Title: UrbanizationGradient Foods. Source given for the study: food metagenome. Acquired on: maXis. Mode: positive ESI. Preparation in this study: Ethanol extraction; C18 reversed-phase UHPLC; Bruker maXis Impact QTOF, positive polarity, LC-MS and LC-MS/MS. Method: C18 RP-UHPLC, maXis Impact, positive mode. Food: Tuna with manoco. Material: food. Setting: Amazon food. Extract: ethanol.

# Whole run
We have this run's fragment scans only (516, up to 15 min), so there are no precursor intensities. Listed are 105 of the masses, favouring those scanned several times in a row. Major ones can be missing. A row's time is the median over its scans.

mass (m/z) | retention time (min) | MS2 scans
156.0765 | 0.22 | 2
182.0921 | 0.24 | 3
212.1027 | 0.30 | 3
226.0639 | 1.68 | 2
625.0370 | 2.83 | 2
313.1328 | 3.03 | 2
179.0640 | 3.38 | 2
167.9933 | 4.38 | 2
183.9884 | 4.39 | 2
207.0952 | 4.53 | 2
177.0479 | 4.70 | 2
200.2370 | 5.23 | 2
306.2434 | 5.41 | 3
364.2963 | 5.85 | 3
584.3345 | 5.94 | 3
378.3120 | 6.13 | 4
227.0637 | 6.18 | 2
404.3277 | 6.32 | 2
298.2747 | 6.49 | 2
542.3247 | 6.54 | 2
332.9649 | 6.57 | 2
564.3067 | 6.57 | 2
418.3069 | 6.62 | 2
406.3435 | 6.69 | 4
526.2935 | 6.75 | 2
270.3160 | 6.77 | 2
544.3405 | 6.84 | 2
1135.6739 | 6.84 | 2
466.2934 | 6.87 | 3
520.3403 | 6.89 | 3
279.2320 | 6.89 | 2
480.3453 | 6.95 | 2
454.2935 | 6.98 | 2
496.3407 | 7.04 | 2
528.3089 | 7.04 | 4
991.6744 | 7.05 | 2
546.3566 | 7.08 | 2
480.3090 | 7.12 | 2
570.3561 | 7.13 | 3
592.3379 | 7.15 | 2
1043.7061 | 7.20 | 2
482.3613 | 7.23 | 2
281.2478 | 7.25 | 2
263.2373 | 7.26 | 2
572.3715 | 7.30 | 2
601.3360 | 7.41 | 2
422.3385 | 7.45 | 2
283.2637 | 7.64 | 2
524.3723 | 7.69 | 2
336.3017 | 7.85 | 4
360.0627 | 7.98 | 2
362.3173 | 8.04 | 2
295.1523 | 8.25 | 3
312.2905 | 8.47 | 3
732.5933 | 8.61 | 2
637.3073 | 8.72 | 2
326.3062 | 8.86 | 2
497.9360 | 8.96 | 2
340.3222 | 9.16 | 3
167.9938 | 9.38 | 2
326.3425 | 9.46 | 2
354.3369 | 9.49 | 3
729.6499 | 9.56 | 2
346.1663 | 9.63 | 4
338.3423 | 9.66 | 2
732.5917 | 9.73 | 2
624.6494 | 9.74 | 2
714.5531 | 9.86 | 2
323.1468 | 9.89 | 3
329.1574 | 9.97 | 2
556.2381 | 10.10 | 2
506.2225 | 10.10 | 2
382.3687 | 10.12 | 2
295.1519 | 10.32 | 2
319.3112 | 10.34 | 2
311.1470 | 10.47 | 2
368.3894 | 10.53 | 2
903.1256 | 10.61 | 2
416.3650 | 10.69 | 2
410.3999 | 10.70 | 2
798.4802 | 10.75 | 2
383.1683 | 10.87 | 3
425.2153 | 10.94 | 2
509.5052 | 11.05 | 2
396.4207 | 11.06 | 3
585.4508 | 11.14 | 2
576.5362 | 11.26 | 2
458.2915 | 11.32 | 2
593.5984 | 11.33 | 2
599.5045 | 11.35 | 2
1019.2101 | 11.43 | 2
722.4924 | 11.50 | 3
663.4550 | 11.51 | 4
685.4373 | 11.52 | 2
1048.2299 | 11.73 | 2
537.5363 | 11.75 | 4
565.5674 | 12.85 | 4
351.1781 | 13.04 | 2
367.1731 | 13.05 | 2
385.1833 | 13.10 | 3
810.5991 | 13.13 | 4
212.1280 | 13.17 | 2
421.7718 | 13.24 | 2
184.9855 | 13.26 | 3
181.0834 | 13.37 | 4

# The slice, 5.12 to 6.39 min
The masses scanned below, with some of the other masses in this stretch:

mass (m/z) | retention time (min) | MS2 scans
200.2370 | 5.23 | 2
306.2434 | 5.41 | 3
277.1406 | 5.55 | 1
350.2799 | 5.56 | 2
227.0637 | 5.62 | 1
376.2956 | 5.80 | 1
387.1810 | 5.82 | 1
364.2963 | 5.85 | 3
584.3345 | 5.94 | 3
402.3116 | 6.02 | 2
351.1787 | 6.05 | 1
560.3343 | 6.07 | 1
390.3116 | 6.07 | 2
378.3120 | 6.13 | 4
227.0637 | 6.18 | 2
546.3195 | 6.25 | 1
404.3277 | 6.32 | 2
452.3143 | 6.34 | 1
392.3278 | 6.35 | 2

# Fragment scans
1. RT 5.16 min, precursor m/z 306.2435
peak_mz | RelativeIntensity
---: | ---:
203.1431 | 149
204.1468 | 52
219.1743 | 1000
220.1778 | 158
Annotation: Ion formula probably C19H32NO2+. The call may need more than this one scan. Estimated probability 0.73.
Peak assignments:
- 203.1431 C14H19O+
- 219.1743 C15H23O+

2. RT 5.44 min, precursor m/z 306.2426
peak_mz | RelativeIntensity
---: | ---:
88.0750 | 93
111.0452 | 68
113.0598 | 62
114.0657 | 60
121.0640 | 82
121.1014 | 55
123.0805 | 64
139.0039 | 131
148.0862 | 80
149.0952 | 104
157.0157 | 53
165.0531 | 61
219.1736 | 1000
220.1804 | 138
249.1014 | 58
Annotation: Composition C19H32NO2+; not identified further. Estimated probability 0.95. Class: Benzene and substituted derivatives. A better scan would help confirm this.
Peak assignments:
- 88.0750 C4H10NO+
- 113.0598 C6H9O2+
- 121.0640 C8H9O+
- 121.1014 C9H13+
- 123.0805 C8H11O+
- 149.0952 C10H13O+
- 219.1736 C15H23O+

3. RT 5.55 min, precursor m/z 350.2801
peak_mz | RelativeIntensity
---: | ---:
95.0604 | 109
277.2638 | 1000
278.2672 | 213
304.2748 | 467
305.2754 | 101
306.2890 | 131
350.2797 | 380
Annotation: Ion C20H36N3O2+, likely [M+H]+ of C20H35N3O2; structure open. Estimated probability 0.95.
Peak assignments:
- 95.0604 C5H7N2+
- 277.2638 C18H33N2+
- 304.2748 C19H34N3+
- 306.2890 C19H36N3+
- 350.2797 C20H36N3O2+ (precursor)

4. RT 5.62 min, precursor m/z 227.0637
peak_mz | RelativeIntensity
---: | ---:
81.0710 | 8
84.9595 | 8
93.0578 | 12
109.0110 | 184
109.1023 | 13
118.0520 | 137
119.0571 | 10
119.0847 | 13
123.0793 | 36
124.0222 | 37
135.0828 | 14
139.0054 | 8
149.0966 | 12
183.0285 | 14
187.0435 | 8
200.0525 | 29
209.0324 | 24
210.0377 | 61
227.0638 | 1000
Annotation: Ion C13H11N2S+, likely [M+H]+ of C13H10N2S; structure open. Estimated probability 0.88.
Peak assignments:
- 109.0110 C6H5S+
- 118.0520 C7H6N2+•
- 124.0222 C6H6NS+
- 200.0525 C12H10NS+
- 210.0377 C13H8NS+
- 227.0638 C13H11N2S+ (precursor)
Possible structures for C13H10N2S [M+H]+ (probability):
- 31% 4-(1,3-benzothiazol-2-yl)aniline, Nc1ccc(-c2nc3ccccc3s2)cc1
- 69% other

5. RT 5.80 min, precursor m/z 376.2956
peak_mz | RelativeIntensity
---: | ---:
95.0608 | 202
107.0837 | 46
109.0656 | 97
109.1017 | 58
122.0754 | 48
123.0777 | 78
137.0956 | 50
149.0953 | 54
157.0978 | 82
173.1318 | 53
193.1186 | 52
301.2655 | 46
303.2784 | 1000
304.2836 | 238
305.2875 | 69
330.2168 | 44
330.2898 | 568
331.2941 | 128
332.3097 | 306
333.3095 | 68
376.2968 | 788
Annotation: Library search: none. No formula scored well. Neutral losses: CH2O2 to 330.2898. Low-mass fragments fit 173.1318 C13H17+, 109.1017 C8H13+, 109.0656 C7H9O+, 95.0608 C5H7N2+.

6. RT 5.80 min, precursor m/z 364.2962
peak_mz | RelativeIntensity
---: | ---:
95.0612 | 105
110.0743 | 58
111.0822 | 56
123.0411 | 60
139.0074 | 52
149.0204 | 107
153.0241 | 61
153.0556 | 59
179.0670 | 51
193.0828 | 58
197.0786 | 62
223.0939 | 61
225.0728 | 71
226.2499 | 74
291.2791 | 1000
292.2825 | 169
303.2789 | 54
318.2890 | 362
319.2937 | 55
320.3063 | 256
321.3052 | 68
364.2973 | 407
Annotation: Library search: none. Tentative formulas, best first: C21H38N3O2+ 0.58. If right, neutral C21H37N3O2, [M+H]+. Under C21H38N3O2+: fragments: 320.3063 C20H38N3+, 318.2890 C20H36N3+, 303.2789 C20H35N2+, 291.2791 C19H35N2+, 95.0612 C5H7N2+. Neutral losses: CO2 to 320.3063.

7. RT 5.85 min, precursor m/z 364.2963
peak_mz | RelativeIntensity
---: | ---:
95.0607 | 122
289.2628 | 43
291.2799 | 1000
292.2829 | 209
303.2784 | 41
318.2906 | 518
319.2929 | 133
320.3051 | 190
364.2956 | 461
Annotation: Composition C21H38N3O2+; not identified further. Estimated probability 0.96.
Peak assignments:
- 95.0607 C5H7N2+
- 289.2628 C19H33N2+
- 291.2799 C19H35N2+
- 303.2784 C20H35N2+
- 318.2906 C20H36N3+
- 320.3051 C20H38N3+
- 364.2956 C21H38N3O2+ (precursor)
Possible structures for C21H37N3O2 [M+H]+ (probability):
- 14% CCCCCCCCCCCCCCC1NC(C(=O)O)Cc2[nH]cnc21 (in silico)
- 86% other

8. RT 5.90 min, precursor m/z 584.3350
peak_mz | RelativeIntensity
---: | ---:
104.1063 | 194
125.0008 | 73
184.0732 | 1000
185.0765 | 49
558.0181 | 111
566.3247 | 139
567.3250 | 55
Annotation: Ion C30H51NO8P+, likely [M+H]+ of C30H50NO8P; structure open. Estimated probability 0.90. Class: Glycerophospholipids.
Peak assignments:
- 104.1063 C5H14NO+
- 125.0008 C2H6O4P+
- 184.0732 C5H15NO4P+
- 566.3247 C30H49NO7P+

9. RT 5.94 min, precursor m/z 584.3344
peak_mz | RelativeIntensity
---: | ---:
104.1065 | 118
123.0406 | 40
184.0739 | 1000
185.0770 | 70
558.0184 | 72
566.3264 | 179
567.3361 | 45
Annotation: Ion C30H51NO8P+, likely [M+H]+ of C30H50NO8P; structure open. Estimated probability 0.88. Class: Glycerophospholipids. A better scan would help confirm this.
Peak assignments:
- 104.1065 C5H14NO+
- 184.0739 C5H15NO4P+
- 566.3264 C30H49NO7P+

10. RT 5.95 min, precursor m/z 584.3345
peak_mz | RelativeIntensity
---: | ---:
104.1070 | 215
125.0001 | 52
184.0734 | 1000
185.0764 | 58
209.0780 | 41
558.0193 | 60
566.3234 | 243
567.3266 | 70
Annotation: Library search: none. No formula scored well. Neutral losses: H2O to 566.3234. Low-mass fragments fit 104.1070 C5H14NO+.

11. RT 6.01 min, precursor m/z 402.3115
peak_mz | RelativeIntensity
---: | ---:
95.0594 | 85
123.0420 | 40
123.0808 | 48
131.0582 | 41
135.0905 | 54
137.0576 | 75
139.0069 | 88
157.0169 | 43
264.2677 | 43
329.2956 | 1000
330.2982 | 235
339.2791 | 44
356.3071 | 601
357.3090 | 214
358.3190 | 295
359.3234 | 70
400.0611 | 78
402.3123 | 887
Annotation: Ion C24H40N3O2+, likely [M+H]+ of C24H39N3O2; structure open. Estimated probability 0.74.
Peak assignments:
- 123.0808 C8H11O+
- 264.2677 C18H34N+
- 329.2956 C22H37N2+
- 339.2791 C23H35N2+
- 356.3071 C23H38N3+
- 402.3123 C24H40N3O2+ (precursor)

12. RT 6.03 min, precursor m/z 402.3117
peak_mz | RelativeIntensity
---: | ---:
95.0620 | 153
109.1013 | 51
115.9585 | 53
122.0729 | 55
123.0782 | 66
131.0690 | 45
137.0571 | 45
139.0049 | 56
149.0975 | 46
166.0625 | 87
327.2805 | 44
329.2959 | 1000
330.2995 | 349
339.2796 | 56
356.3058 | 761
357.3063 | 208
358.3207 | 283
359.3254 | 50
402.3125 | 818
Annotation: Ion C24H40N3O2+, likely [M+H]+ of C24H39N3O2; structure open. Estimated probability 0.76.
Peak assignments:
- 109.1013 C8H13+
- 327.2805 C22H35N2+
- 329.2959 C22H37N2+
- 339.2796 C23H35N2+
- 356.3058 C23H38N3+
- 358.3207 C23H40N3+
- 402.3125 C24H40N3O2+ (precursor)

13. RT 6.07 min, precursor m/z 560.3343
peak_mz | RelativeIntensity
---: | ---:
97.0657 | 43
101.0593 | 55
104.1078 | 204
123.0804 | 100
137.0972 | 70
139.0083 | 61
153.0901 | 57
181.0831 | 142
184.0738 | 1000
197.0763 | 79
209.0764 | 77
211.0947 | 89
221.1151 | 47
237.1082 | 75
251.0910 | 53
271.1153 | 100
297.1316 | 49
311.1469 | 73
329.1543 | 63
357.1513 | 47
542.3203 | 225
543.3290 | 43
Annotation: Probably PC 20:3, C28H50NO8P, as [M+H]+. Estimated probability 0.76.
Peak assignments:
- 97.0657 C6H9O+
- 101.0593 C5H9O2+
- 104.1078 C5H14NO+
- 123.0804 C8H11O+
- 137.0972 C9H13O+
- 153.0901 C9H13O2+
- 184.0738 C5H15NO4P+
- 251.0910 C13H15O5+

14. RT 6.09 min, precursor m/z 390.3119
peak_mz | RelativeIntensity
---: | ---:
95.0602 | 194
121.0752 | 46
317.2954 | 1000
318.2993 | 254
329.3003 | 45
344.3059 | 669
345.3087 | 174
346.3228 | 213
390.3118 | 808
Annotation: Composition C23H40N3O2+; not identified further. Estimated probability 0.95.
Peak assignments:
- 95.0602 C5H7N2+
- 121.0752 C7H9N2+
- 317.2954 C21H37N2+
- 344.3059 C22H38N3+
- 346.3228 C22H40N3+
- 390.3118 C23H40N3O2+ (precursor)
Possible structures for C23H39N3O2 [M+H]+ (probability):
- 11% CCCCC=CCC=CCCCCCCCCNC(Cc1cnc[nH]1)C(=O)O (in silico)
- 4% CCCCCCCCC=CCCCCCCC1NC(C(=O)O)Cc2[nH]cnc21 (in silico)
- 85% other

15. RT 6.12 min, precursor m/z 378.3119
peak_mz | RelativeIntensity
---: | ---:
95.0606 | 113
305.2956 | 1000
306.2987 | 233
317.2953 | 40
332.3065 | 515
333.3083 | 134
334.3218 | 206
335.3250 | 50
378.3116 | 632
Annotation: Ion C22H40N3O2+, likely [M+H]+ of C22H39N3O2; structure open. Estimated probability 0.97. Class: Carboxylic acids and derivatives.
Peak assignments:
- 95.0606 C5H7N2+
- 305.2956 C20H37N2+
- 317.2953 C21H37N2+
- 332.3065 C21H38N3+
- 334.3218 C21H40N3+
- 378.3116 C22H40N3O2+ (precursor)
Possible structures for C22H39N3O2 [M+H]+ (probability):
- 19% CCCCCCCCCCCCCCCC1NC(C(=O)O)Cc2[nH]cnc21 (in silico)
- 81% other

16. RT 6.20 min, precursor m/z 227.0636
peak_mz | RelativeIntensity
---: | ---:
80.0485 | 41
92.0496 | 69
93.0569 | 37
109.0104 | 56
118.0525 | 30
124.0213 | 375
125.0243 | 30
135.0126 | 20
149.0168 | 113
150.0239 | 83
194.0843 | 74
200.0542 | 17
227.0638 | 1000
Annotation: [M+H]+ of C13H10N2S; best candidate, uncertain: N-phenyl-1,3-benzothiazol-2-amine, c1ccc(Nc2nc3ccccc3s2)cc1. Estimated probability 0.56. Class: Benzothiazoles.
Peak assignments:
- 92.0496 C6H6N+
- 109.0104 C6H5S+
- 124.0213 C6H6NS+
- 149.0168 C7H5N2S+
- 150.0239 C7H6N2S+•
- 194.0843 C13H10N2+•
- 227.0638 C13H11N2S+ (precursor)
Possible structures for C13H10N2S [M+H]+ (probability):
- 56% N-phenyl-1,3-benzothiazol-2-amine, c1ccc(Nc2nc3ccccc3s2)cc1
- 44% other

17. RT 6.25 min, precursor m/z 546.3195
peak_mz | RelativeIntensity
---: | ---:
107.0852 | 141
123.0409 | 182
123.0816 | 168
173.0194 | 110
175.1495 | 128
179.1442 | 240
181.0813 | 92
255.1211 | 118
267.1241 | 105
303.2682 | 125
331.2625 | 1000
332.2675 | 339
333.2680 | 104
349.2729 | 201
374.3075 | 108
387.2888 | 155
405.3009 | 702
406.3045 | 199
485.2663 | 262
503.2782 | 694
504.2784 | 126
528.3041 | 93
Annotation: Ion C27H49NO8P+, likely [M+H]+ of C27H48NO8P; structure open. Estimated probability 0.84. Class: Glycerophospholipids.
Peak assignments:
- 107.0852 C8H11+
- 267.1241 C14H19O5+
- 303.2682 C21H35O+
- 331.2625 C22H35O2+
- 349.2729 C22H37O3+
- 387.2888 C25H39O3+
- 405.3009 C25H41O4+
- 485.2663 C25H42O7P+
- 503.2782 C25H44O8P+
Possible structures for C27H48NO8P [M+H]+ (probability):
- 9% CCCCCc1oc(C=CCCCCCCCCC(=O)OCC(O)COP(=O)(O)OCCN)c(C)c1C (in silico)
- 3% CCCCCc1oc(C=CCCCCCCCCC(=O)OC(CO)COP(=O)(O)OCCN)c(C)c1C (in silico)
- 88% other

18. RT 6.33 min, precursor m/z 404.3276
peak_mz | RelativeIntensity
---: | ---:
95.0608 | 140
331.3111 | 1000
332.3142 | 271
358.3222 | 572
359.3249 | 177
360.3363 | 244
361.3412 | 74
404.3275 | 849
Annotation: Composition C24H42N3O2+; not identified further. Estimated probability 0.99. Class: Carboxylic acids and derivatives.
Peak assignments:
- 95.0608 C5H7N2+
- 331.3111 C22H39N2+
- 358.3222 C23H40N3+
- 360.3363 C23H42N3+
- 404.3275 C24H42N3O2+ (precursor)

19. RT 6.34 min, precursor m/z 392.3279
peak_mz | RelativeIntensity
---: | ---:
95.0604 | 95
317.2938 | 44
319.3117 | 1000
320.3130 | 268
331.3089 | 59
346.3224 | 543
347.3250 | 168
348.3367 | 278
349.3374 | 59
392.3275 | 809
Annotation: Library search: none. Tentative formulas, best first: C23H42N3O2+ 0.73. If right, neutral C23H41N3O2, [M+H]+. Under C23H42N3O2+: assigned product ions: 348.3367 C22H42N3+, 346.3224 C22H40N3+, 319.3117 C21H39N2+, 317.2938 C21H37N2+, 95.0604 C5H7N2+. Neutral losses: CO2 to 348.3367, CH2O2 to 346.3224.

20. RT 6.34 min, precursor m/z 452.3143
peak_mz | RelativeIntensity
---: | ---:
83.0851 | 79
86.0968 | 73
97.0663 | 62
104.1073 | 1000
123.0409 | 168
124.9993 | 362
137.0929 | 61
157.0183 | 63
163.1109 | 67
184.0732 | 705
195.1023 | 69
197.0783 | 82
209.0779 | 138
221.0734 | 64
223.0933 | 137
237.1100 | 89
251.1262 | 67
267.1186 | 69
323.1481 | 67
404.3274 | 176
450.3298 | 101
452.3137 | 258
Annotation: A weak lead: LPC O-14:1, C22H46NO6P, [M+H]+. Estimated probability 0.56.
Peak assignments:
- 83.0851 C6H11+
- 86.0968 C5H12N+
- 104.1073 C5H14NO+
- 124.9993 C2H6O4P+
- 163.1109 C11H15O+
- 184.0732 C5H15NO4P+
- 195.1023 C11H15O3+
- 452.3137 C22H47NO6P+ (precursor)

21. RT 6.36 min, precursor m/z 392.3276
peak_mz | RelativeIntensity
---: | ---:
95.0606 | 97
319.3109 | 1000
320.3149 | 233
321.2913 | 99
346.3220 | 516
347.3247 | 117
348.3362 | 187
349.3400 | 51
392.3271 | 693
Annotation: Ion C23H42N3O2+, likely [M+H]+ of C23H41N3O2; structure open. Estimated probability 0.90. Class: Carboxylic acids and derivatives.
Peak assignments:
- 95.0606 C5H7N2+
- 319.3109 C21H39N2+
- 321.2913 C20H37N2O+
- 346.3220 C22H40N3+
- 348.3362 C22H42N3+
- 392.3271 C23H42N3O2+ (precursor)
Possible structures for C23H41N3O2 [M+H]+ (probability):
- 9% CCCCCCCCC=CCCCCCCCNC(Cc1cnc[nH]1)C(=O)O (in silico)
- 6% CCCCCCCCCCCCCCCCC1NC(C(=O)O)Cc2[nH]cnc21 (in silico)
- 85% other

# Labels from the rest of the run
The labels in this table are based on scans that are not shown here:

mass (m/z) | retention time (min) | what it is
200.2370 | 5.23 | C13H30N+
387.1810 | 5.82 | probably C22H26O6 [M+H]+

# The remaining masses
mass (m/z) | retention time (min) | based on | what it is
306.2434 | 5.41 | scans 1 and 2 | tentatively C19H32NO2+
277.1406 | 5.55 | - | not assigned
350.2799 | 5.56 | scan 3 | probably C20H35N3O2 [M+H]+
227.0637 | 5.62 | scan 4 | probably C13H10N2S [M+H]+
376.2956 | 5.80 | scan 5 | not assigned
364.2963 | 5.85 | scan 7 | C21H38N3O2+
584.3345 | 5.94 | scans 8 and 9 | probably C30H50NO8P [M+H]+
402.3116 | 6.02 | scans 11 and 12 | probably C24H39N3O2 [M+H]+
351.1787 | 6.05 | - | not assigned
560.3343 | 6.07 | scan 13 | likely PC 20:3, C28H50NO8P [M+H]+
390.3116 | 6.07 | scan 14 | C23H40N3O2+
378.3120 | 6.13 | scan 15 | probably C22H39N3O2 [M+H]+
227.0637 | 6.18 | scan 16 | tentatively N-phenyl-1,3-benzothiazol-2-amine, C13H10N2S [M+H]+, usually a lab contaminant
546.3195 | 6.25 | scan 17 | probably C27H48NO8P [M+H]+
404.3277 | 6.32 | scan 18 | C24H42N3O2+
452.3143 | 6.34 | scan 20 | tentatively LPC O-14:1, C22H46NO6P [M+H]+
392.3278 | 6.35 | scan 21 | probably C23H41N3O2 [M+H]+